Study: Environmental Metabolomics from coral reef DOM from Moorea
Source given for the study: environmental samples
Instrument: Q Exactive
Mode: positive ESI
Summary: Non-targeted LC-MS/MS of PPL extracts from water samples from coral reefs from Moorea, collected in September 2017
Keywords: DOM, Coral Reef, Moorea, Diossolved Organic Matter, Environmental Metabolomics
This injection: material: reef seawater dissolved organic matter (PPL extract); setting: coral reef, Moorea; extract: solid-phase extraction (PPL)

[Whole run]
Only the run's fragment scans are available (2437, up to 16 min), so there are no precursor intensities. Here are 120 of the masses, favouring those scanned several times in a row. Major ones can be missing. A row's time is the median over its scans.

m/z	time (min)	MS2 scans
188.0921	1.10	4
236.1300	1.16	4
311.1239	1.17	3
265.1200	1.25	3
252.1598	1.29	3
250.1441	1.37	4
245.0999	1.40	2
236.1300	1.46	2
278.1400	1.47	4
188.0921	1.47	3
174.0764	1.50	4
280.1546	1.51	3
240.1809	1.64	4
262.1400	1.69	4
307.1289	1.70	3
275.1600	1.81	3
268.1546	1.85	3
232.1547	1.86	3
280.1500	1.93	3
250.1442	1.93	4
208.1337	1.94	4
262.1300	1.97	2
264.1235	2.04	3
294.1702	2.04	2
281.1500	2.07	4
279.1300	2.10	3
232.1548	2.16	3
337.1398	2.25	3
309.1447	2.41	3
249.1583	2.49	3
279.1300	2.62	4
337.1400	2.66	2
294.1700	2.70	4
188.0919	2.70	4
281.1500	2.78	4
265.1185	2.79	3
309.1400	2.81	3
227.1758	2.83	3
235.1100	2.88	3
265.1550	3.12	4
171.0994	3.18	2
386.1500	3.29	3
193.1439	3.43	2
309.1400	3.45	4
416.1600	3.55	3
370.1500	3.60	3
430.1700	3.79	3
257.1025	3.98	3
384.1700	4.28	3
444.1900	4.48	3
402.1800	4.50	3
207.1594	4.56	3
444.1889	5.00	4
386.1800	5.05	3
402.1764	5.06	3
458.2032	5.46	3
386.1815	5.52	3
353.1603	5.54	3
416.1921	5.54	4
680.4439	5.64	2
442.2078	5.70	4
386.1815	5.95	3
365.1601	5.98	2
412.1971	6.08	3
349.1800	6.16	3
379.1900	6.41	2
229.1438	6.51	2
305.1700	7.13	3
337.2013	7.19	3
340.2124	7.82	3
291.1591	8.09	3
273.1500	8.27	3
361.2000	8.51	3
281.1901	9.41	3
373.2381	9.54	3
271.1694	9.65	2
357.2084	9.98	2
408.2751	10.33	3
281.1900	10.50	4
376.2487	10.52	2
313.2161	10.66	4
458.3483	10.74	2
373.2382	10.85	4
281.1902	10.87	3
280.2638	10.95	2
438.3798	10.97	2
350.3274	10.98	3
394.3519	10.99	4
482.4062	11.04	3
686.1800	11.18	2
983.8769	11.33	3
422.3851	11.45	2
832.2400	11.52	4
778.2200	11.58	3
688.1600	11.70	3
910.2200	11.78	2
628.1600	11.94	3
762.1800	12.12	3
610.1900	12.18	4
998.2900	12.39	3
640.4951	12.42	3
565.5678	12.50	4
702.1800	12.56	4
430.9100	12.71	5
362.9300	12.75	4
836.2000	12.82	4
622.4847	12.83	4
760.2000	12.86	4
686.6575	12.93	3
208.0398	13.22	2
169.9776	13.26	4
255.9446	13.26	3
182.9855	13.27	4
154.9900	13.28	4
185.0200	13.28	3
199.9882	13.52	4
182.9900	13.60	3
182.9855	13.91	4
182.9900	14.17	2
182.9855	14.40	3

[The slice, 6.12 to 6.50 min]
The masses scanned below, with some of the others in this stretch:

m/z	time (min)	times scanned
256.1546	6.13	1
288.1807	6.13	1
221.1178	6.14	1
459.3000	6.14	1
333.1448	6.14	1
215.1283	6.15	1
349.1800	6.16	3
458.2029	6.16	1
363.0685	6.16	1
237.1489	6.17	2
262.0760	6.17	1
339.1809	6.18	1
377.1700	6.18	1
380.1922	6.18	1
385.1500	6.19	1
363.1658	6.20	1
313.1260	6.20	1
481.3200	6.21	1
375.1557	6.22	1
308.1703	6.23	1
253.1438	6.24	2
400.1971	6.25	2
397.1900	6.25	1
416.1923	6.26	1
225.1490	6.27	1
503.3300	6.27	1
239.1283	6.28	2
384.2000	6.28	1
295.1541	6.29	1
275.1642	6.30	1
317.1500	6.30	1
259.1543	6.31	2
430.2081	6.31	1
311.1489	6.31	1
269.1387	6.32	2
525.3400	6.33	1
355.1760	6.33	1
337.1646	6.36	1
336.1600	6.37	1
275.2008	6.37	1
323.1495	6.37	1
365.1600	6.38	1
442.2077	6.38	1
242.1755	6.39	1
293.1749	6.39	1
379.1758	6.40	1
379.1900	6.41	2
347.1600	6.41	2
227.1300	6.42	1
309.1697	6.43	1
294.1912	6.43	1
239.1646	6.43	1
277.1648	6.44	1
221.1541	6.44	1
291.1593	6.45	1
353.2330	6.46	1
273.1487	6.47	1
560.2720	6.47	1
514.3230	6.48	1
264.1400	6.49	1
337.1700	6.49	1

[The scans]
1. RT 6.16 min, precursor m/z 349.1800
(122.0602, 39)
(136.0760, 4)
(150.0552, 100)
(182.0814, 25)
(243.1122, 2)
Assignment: By mass alone: 122.0602 C7H8NO+. Formula candidates: C15H29N2O5S+, score 0.14. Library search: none.

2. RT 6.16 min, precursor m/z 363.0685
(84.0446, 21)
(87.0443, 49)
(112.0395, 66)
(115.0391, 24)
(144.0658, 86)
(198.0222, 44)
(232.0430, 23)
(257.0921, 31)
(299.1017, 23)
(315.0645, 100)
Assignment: Mass differences fit CH4S to 315.0645. By mass alone: 144.0658 C6H10NO3+, 115.0391 C5H7O3+, 112.0395 C5H6NO2+, 87.0443 C4H7O2+, 84.0446 C4H6NO+. Often a marker: 84.0446 (glutamate or glutamine fragment); isomers are possible. Formula candidates: C13H19N2O6S2+, score 0.48. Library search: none.

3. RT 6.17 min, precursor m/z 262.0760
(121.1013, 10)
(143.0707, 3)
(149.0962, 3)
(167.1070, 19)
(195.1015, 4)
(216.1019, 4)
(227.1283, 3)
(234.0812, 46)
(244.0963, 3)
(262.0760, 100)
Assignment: Reads as metal adduct ion.

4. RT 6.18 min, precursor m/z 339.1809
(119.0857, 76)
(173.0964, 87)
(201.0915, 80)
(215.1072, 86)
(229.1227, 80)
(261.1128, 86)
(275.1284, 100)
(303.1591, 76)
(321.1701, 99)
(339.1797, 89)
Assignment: Likely formula C18H26O6 ([M+H]+, ion C18H27O6+).
Structure candidates for C18H26O6 [M+H]+, most likely first:
C=C1CC(OC)C2C(OC(=O)C2(COC)OC)C2C(C)C(=O)CC12 (0.04)
COC1OC(=O)CC2C3(C)CCCC(C)(C(C)=O)C3C(O)C3OC132 (0.04)
COCC1C(=O)OC2C1C(OC(C)=O)CC(C)=CCCC1(C)OC21 (0.03)
other (0.89)
Assigned peaks:
339.1797: C18H27O6+ (precursor)
321.1701: C18H25O5+
303.1591: C18H23O4+
275.1284: C16H19O4+
261.1128: C15H17O4+
229.1227: C15H17O2+
173.0964: C12H13O+
119.0857: C9H11+

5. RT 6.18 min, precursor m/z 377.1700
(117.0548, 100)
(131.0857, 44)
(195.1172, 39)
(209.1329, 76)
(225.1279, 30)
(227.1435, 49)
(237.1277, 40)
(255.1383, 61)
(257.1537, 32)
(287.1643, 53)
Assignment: Likely calcium adduct ion: CaC13H32NO7Na+.

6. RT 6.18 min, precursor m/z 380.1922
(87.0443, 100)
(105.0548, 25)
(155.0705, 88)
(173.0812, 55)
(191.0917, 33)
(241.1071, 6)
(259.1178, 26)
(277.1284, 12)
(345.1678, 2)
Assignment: [M+NH4]+ of C16H26O9, probably CC(O)CC(=O)OC(C)CC(=O)OC(C)CC(=O)OC(C)CC(=O)O.
Structure candidates for C16H26O9 [M+NH4]+, most likely first:
CC(O)CC(=O)OC(C)CC(=O)OC(C)CC(=O)OC(C)CC(=O)O (0.71)
other (0.29)
Assigned peaks:
277.1284: C12H21O7+
259.1178: C12H19O6+
191.0917: C8H15O5+
173.0812: C8H13O4+
155.0705: C8H11O3+
105.0548: C4H9O3+
87.0443: C4H7O2+

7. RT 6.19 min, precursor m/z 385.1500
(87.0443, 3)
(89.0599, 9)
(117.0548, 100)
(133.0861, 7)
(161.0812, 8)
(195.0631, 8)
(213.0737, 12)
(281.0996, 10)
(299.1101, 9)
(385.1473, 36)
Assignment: Ion formula probably C18H25O9+. This ion alone may not settle the call.
Assigned peaks:
385.1473: C18H25O9+ (precursor)
161.0812: C7H13O4+
133.0861: C6H13O3+
117.0548: C5H9O3+
89.0599: C4H9O2+

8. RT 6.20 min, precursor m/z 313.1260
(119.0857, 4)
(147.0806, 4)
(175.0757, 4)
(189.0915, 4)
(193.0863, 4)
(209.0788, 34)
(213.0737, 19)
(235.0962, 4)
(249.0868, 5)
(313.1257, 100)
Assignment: Likely formula C13H22O7 ([M+Na]+, ion C13H22NaO7+).
Structure candidates for C13H22O7 [M+Na]+, most likely first:
COC(=O)CC(C)OC(=O)CC(C)OC(=O)CC(C)O (0.11)
other (0.89)
Assigned peaks:
313.1257: C13H22NaO7+ (precursor)
235.0962: C13H15O4+
213.0737: C8H14NaO5+
209.0788: C9H14NaO4+
193.0863: C11H13O3+
189.0915: C12H13O2+
175.0757: C11H11O2+
147.0806: C10H11O+
119.0857: C9H11+

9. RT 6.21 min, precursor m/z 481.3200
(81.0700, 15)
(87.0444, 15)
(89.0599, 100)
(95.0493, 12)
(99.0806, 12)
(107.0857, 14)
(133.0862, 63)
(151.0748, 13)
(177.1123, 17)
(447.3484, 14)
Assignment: By mass alone: 133.0862 C6H13O3+, 107.0857 C8H11+, 99.0806 C6H11O+, 95.0493 C6H7O+, 89.0599 C4H9O2+, 87.0444 C4H7O2+, 81.0700 C6H9+. Often a marker: 133.0862 (polyethylene glycol unit), 89.0599 (polyethylene glycol unit); isomers are possible. Formula candidates: C24H49O7S+, score 0.15. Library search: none.

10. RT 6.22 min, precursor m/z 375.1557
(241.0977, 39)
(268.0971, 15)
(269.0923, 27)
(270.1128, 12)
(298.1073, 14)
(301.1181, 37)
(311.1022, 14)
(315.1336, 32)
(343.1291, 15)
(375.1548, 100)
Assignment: Likely formula C19H22N2O6 ([M+H]+, ion C19H23N2O6+).
Assigned peaks:
375.1548: C19H23N2O6+ (precursor)
343.1291: C18H19N2O5+
315.1336: C17H19N2O4+
311.1022: C17H15N2O4+
301.1181: C16H17N2O4+
298.1073: C17H16NO4+
270.1128: C16H16NO3+
269.0923: C15H13N2O3+
268.0971: C16H14NO3+
241.0977: C14H13N2O2+

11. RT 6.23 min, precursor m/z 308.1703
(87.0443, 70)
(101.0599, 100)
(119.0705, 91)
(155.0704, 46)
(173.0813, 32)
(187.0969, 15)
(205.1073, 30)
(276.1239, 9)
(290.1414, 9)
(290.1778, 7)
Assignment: Elutes with scan 8, and together they fit one molecule, C13H22O7, as [M+Na]+ there and [M+NH4]+ here. The ion is then C13H26NO7+.
Structure candidates for C13H22O7 [M+NH4]+, most likely first:
COC(=O)CC(C)OC(=O)CC(C)OC(=O)CC(C)O (0.51)
other (0.49)
Assigned peaks:
205.1073: C9H17O5+
187.0969: C9H15O4+
173.0813: C8H13O4+
155.0704: C8H11O3+
119.0705: C5H11O3+
101.0599: C5H9O2+
87.0443: C4H7O2+

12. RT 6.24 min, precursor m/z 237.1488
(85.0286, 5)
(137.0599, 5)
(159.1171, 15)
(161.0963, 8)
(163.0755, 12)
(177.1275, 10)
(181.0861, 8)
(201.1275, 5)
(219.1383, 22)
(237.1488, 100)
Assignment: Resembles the [M+H]+ spectrum of Zerumbone epoxide (CC1=CCCC2(C)OC2CC(C)(C)C=CC1=O, m/z 235.1693); the precursor differs by +O -CH2. So [M+H]+ of C14H20O3. The formula is firmer than the structure.
Assigned peaks:
237.1488: C14H21O3+ (precursor)
219.1383: C14H19O2+
201.1275: C14H17O+
181.0861: C10H13O3+
177.1275: C12H17O+
163.0755: C10H11O2+
161.0963: C11H13O+
159.1171: C12H15+
137.0599: C8H9O2+

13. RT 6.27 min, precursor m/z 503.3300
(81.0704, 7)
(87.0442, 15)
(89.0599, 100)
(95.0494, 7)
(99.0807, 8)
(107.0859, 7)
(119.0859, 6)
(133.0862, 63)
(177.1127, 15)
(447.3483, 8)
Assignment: By mass alone: 133.0862 C6H13O3+, 119.0859 C9H11+, 107.0859 C8H11+, 99.0807 C6H11O+, 95.0494 C6H7O+, 89.0599 C4H9O2+, 87.0442 C4H7O2+, 81.0704 C6H9+. Often a marker: 133.0862 (polyethylene glycol unit), 89.0599 (polyethylene glycol unit); isomers are possible. No formula scored well. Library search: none.

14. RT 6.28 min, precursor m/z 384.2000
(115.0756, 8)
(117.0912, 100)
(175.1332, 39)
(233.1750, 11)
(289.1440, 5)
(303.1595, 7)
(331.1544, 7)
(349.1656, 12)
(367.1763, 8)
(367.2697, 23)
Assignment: By mass alone: 117.0912 C6H13O2+, 115.0756 C6H11O2+. No formula scored well. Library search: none.

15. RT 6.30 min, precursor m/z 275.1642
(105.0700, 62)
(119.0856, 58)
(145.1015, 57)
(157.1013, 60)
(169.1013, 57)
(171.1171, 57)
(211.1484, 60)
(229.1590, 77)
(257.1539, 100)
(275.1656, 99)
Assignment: Level 3: related to the [M+H]+ ion of Damsin, C=C1C(=O)OC2C1CCC(C)C1CCC(=O)C12C, with +C2H2 (+26.0157 Da). So [M+H]+ of C17H22O3. Likely change: C2H2 more (two carbons and a double bond). Treat the relationship as a lead only.
Assigned peaks:
275.1656: C17H23O3+ (precursor)
257.1539: C17H21O2+
229.1590: C16H21O+
211.1484: C16H19+
171.1171: C13H15+
169.1013: C13H13+
157.1013: C12H13+
119.0856: C9H11+
105.0700: C8H9+

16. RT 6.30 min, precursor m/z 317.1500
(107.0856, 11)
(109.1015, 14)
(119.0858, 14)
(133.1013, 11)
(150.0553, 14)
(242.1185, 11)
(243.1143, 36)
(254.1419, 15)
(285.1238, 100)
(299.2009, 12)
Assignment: Likely formula C17H20N2O4 ([M+H]+, ion C17H21N2O4+).
Assigned peaks:
285.1238: C16H17N2O3+
254.1419: C16H18N2O+•
242.1185: C15H16NO2+
150.0553: C8H8NO2+
133.1013: C10H13+
119.0858: C9H11+
109.1015: C8H13+
107.0856: C8H11+

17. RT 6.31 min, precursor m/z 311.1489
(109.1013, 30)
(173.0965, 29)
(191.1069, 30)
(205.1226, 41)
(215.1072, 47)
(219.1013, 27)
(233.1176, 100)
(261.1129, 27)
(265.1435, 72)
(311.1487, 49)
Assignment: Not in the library, but it fragments like a known compound (COC(=O)C1=CC(O)C23OOC1CC2(C)CCC3C(C)C) offset by +13.9793 = +O -H2. Formula C16H22O6, [M+H]+. Treat the relationship as a lead only.
Assigned peaks:
311.1487: C16H23O6+ (precursor)
265.1435: C15H21O4+
261.1129: C15H17O4+
233.1176: C14H17O3+
219.1013: C13H15O3+
215.1072: C14H15O2+
205.1226: C13H17O2+
191.1069: C12H15O2+
173.0965: C12H13O+

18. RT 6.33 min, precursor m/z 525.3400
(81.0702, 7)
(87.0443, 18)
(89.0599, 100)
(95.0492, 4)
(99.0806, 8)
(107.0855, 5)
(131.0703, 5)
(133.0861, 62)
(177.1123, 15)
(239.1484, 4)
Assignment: By mass alone: 133.0861 C6H13O3+, 99.0806 C6H11O+, 89.0599 C4H9O2+, 87.0443 C4H7O2+, 81.0702 C6H9+. Often a marker: 133.0861 (polyethylene glycol unit), 89.0599 (polyethylene glycol unit); isomers are possible. No formula scored well. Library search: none.

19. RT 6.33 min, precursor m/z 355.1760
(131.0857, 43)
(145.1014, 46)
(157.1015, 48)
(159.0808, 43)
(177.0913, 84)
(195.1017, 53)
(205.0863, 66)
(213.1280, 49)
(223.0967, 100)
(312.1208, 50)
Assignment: Ion formula probably C18H27O7+.
Assigned peaks:
312.1208: C15H20O7+•
223.0967: C12H15O4+
213.1280: C15H17O+
205.0863: C12H13O3+
195.1017: C11H15O3+
177.0913: C11H13O2+
159.0808: C11H11O+
157.1015: C12H13+
131.0857: C10H11+

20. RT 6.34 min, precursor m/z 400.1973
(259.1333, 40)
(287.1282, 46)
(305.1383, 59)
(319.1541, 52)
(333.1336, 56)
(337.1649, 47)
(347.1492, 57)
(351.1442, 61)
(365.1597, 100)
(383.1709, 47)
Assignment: Likely formula C19H26O8 ([M+NH4]+, ion C19H30NO8+).
Assigned peaks:
383.1709: C19H27O8+
365.1597: C19H25O7+
351.1442: C18H23O7+
347.1492: C19H23O6+
337.1649: C18H25O6+
333.1336: C18H21O6+
319.1541: C18H23O5+
305.1383: C17H21O5+
287.1282: C17H19O4+
259.1333: C16H19O3+

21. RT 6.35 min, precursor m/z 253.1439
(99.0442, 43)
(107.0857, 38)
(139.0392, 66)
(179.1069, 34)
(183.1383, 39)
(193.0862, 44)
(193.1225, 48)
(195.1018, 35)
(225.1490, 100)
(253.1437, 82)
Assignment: Ion formula C14H21O4+; adduct and structure open.
Structure candidates for C14H20O4 [M+H]+, most likely first:
Talaperoxide d, CC1(C)CCC(=O)C2(C)OOC3CC12CCC3=O (0.04)
COC1=C(C)C(=O)C(C(=O)C(C)C)C(=O)C1(C)C (0.03)
COC1=C(C)C(=O)C2(C)C(O)CCC(C)C2C1=O (0.03)
other (0.90)
Assigned peaks:
253.1437: C14H21O4+ (precursor)
225.1490: C13H21O3+
195.1018: C11H15O3+
193.1225: C12H17O2+
193.0862: C11H13O3+
183.1383: C11H19O2+
179.1069: C11H15O2+
139.0392: C7H7O3+
107.0857: C8H11+
99.0442: C5H7O2+

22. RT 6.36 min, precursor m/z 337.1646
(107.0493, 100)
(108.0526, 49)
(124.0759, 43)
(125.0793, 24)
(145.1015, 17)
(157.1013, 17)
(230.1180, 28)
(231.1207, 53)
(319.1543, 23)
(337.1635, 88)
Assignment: Likely formula C18H24O6 ([M+H]+, ion C18H25O6+).
Structure candidates for C18H24O6 [M+H]+, most likely first:
CC(O)C1OC(=O)CC2C3(C)CCCC4(C)C(=O)OC(C43)C3OC132 (in silico) (0.07)
CC1C2OC(=O)C3C(=O)C(C)(O)OC2C2CCCCC2C1(C)C3=O (0.04)
other (0.89)
Assigned peaks:
337.1635: C18H25O6+ (precursor)
319.1543: C18H23O5+
157.1013: C12H13+
107.0493: C7H7O+

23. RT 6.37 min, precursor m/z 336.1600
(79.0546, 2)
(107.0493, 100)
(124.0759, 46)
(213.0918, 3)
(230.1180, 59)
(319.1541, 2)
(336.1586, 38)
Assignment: Ion formula C21H22NO3+; adduct and structure open.
Assigned peaks:
336.1586: C21H22NO3+ (precursor)
230.1180: C14H16NO2+
124.0759: C7H10NO+
107.0493: C7H7O+

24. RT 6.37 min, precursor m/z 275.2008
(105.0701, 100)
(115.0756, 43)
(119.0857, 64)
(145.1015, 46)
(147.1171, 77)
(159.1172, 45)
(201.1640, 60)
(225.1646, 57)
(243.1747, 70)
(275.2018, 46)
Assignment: Ion formula C18H27O2+; adduct and structure open.
Assigned peaks:
275.2018: C18H27O2+ (precursor)
243.1747: C17H23O+
225.1646: C17H21+
201.1640: C15H21+
159.1172: C12H15+
147.1171: C11H15+
119.0857: C9H11+
115.0756: C6H11O2+
105.0701: C8H9+

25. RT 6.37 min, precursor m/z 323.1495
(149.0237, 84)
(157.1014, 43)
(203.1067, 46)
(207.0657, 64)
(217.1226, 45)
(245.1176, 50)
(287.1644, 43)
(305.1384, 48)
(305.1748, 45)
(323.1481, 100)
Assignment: Ion formula C17H23O6+; adduct and structure open.
Assigned peaks:
323.1481: C17H23O6+ (precursor)
305.1384: C17H21O5+
245.1176: C15H17O3+
217.1226: C14H17O2+
207.0657: C11H11O4+
203.1067: C13H15O2+
157.1014: C12H13+
149.0237: C8H5O3+

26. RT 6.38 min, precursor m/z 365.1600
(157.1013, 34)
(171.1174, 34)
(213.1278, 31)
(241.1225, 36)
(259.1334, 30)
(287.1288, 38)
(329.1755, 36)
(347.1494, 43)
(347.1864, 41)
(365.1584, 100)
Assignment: Likely formula C19H24O7 ([M+H]+, ion C19H25O7+).
Assigned peaks:
365.1584: C19H25O7+ (precursor)
347.1494: C19H23O6+
287.1288: C17H19O4+
259.1334: C16H19O3+
241.1225: C16H17O2+
213.1278: C15H17O+
171.1174: C13H15+
157.1013: C12H13+

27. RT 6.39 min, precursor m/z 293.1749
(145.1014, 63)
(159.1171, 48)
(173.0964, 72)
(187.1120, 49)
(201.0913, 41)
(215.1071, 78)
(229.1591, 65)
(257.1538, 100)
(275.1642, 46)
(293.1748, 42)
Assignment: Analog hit: Damsin | C=C1C(=O)OC2C1CCC(C)C1CCC(=O)C12C | [M+H]+ | delta +44.0262 | +C2H4O. That gives C17H24O4 ([M+H]+). The scaffold is a hypothesis.
Assigned peaks:
293.1748: C17H25O4+ (precursor)
275.1642: C17H23O3+
257.1538: C17H21O2+
229.1591: C16H21O+
215.1071: C14H15O2+
187.1120: C13H15O+
173.0964: C12H13O+
159.1171: C12H15+

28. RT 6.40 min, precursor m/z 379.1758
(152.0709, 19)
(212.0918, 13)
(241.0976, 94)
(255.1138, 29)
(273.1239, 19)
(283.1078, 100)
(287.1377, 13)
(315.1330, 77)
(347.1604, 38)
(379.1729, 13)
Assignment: Ion formula C20H27O7+; adduct and structure open. A better scan would help confirm this. Some main peaks are unassigned, so the spectrum may be mixed.

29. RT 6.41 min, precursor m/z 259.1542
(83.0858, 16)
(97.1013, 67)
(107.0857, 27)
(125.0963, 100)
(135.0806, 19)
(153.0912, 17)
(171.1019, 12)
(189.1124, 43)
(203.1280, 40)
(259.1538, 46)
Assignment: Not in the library, but it fragments like Diethyl 2-methyl-3-oxosuccinate (CCOC(=O)C(=O)C(C)C(=O)OCC) offset by +56.0626 = +C4H8. Likely C13H22O5, observed as [M+H]+. The link is tentative.
Assigned peaks:
259.1538: C13H23O5+ (precursor)
203.1280: C10H19O4+
153.0912: C9H13O2+
135.0806: C9H11O+
125.0963: C8H13O+
107.0857: C8H11+
97.1013: C7H13+
83.0858: C6H11+

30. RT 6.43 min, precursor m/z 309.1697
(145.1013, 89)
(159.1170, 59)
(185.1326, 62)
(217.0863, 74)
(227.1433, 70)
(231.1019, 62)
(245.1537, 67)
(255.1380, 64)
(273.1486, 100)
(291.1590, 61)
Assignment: Ion formula C17H25O5+; adduct and structure open.
Assigned peaks:
291.1590: C17H23O4+
273.1486: C17H21O3+
255.1380: C17H19O2+
245.1537: C16H21O2+
231.1019: C14H15O3+
227.1433: C16H19O+
185.1326: C14H17+
159.1170: C12H15+

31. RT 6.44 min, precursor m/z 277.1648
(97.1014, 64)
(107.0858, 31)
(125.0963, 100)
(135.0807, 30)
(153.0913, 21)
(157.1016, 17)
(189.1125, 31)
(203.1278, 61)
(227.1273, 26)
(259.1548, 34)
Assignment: Likely formula C13H24O6 ([M+H]+, ion C13H25O6+).
Structure candidates for C13H24O6 [M+H]+, most likely first:
9-O-(2,3-dihydroxypropyl) 1-O-methyl nonanedioate, COC(=O)CCCCCCCC(=O)OCC(O)CO (in silico) (0.07)
other (0.93)
Assigned peaks:
259.1548: C13H23O5+
227.1273: C12H19O4+
203.1278: C10H19O4+
189.1125: C9H17O4+
157.1016: C12H13+
135.0807: C9H11O+
125.0963: C8H13O+
107.0858: C8H11+
97.1014: C7H13+

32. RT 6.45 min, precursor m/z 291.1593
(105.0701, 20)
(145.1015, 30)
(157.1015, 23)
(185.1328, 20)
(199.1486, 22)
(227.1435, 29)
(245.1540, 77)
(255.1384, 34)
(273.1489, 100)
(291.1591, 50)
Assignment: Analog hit: Damsin | C=C1C(=O)OC2C1CCC(C)C1CCC(=O)C12C | [M+H]+ | delta +42.0106 | +C2H2O. Ion C17H23O4+, neutral C17H22O4. Reads as an acetyl group added. The link is tentative.
Assigned peaks:
291.1591: C17H23O4+ (precursor)
273.1489: C17H21O3+
255.1384: C17H19O2+
245.1540: C16H21O2+
227.1435: C16H19O+
185.1328: C14H17+
157.1015: C12H13+
105.0701: C8H9+

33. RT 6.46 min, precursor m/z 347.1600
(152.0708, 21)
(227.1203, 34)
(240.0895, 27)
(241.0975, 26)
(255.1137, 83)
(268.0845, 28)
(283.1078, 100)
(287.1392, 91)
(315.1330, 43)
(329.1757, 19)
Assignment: Likely formula C18H22N2O5 ([M+H]+, ion C18H23N2O5+).
Assigned peaks:
287.1392: C16H19N2O3+
283.1078: C16H15N2O3+
268.0845: C15H12N2O3+•
255.1137: C15H15N2O2+
241.0975: C14H13N2O2+
240.0895: C14H12N2O2+•
152.0708: C8H10NO2+

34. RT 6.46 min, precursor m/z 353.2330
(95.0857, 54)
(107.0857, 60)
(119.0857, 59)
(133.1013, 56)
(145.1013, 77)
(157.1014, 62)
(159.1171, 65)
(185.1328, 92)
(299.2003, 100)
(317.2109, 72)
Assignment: Ion formula C20H33O5+; adduct and structure open.
Assigned peaks:
317.2109: C20H29O3+
299.2003: C20H27O2+
185.1328: C14H17+
159.1171: C12H15+
157.1014: C12H13+
133.1013: C10H13+
119.0857: C9H11+
107.0857: C8H11+
95.0857: C7H11+

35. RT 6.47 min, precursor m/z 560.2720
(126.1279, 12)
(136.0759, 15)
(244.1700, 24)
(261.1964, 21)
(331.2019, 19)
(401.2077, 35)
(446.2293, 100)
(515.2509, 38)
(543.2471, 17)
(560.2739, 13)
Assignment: Likely formula C27H37N5O8 ([M+H]+, ion C27H38N5O8+).
Assigned peaks:
560.2739: C27H38N5O8+ (precursor)
543.2471: C27H35N4O8+
515.2509: C26H35N4O7+
446.2293: C23H32N3O6+
401.2077: C22H29N2O5+
331.2019: C19H27N2O3+
261.1964: C16H25N2O+
244.1700: C16H22NO+
136.0759: C8H10NO+
126.1279: C8H16N+

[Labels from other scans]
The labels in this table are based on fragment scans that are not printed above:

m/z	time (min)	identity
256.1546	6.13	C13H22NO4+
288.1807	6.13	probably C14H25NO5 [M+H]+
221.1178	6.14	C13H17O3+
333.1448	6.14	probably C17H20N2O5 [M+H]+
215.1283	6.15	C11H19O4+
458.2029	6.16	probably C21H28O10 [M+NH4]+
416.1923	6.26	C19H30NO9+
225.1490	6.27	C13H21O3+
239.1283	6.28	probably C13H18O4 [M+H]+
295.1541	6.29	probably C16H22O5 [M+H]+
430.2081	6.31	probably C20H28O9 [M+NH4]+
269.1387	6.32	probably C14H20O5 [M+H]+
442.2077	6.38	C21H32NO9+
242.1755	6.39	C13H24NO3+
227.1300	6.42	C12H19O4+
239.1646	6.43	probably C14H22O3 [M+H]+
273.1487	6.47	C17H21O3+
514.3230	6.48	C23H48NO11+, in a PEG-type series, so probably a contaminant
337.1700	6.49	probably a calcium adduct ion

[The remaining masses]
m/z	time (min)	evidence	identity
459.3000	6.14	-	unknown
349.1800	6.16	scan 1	unknown
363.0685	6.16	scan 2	unknown
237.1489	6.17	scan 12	probably C14H20O3 [M+H]+
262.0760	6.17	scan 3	probably a metal adduct ion
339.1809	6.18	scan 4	probably C18H26O6 [M+H]+
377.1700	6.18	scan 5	probably a calcium adduct ion
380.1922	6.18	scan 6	likely CC(O)CC(=O)OC(C)CC(=O)OC(C)CC(=O)OC(C)CC(=O)O, C16H26O9 [M+NH4]+
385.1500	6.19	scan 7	tentatively C18H25O9+
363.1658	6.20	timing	probably [M+H]+ of the molecule that gives 380.1922 (C16H26O9)
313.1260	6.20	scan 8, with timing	probably [M+Na]+ of the molecule that gives 308.1703 (C13H22O7)
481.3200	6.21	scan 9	unknown
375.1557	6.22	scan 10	probably C19H22N2O6 [M+H]+
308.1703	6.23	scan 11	probably C13H22O7 [M+NH4]+
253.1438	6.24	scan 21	C14H21O4+
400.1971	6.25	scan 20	probably C19H26O8 [M+NH4]+
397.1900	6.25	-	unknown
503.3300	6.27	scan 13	unknown
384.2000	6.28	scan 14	unknown
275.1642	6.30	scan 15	probably C17H22O3 [M+H]+
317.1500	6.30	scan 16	probably C17H20N2O4 [M+H]+
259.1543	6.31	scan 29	probably C13H22O5 [M+H]+
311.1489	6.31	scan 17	probably C16H22O6 [M+H]+
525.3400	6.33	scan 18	unknown
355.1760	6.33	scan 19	tentatively C18H27O7+
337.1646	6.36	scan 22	probably C18H24O6 [M+H]+
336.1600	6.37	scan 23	C21H22NO3+
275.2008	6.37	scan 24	C18H27O2+
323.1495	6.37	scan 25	C17H23O6+
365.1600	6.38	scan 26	probably C19H24O7 [M+H]+
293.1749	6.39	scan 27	probably C17H24O4 [M+H]+
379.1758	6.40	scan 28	probably C20H27O7+ (the spectrum may be mixed)
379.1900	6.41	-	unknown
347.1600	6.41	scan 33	probably C18H22N2O5 [M+H]+
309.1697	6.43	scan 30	C17H25O5+
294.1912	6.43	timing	probably [M+NH4]+ of the molecule that gives 277.1648 (C13H24O6)
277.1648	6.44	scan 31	probably C13H24O6 [M+H]+
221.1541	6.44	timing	probably [M+H-H2O]+ of the molecule that gives 239.1646 (C14H22O3)
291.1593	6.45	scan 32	probably C17H22O4 [M+H]+
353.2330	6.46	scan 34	C20H33O5+
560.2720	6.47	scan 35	probably C27H37N5O8 [M+H]+
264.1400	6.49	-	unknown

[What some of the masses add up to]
- At 6.18 min, 2 masses probably come from one molecule, likely CC(O)CC(=O)OC(C)CC(=O)OC(C)CC(=O)OC(C)CC(=O)O (C16H26O9): 380.1922 [M+NH4]+ and 363.1658 [M+H]+.
- At 6.23 min, 2 masses probably come from one molecule, C13H22O7: 308.1703 [M+NH4]+ and 313.1260 [M+Na]+.
- At 6.43 min, 2 masses probably come from one molecule, C14H22O3: 239.1646 [M+H]+ and 221.1541 [M+H-H2O]+.
- At 6.44 min, 2 masses probably come from one molecule, C13H24O6: 277.1648 [M+H]+ and 294.1912 [M+NH4]+.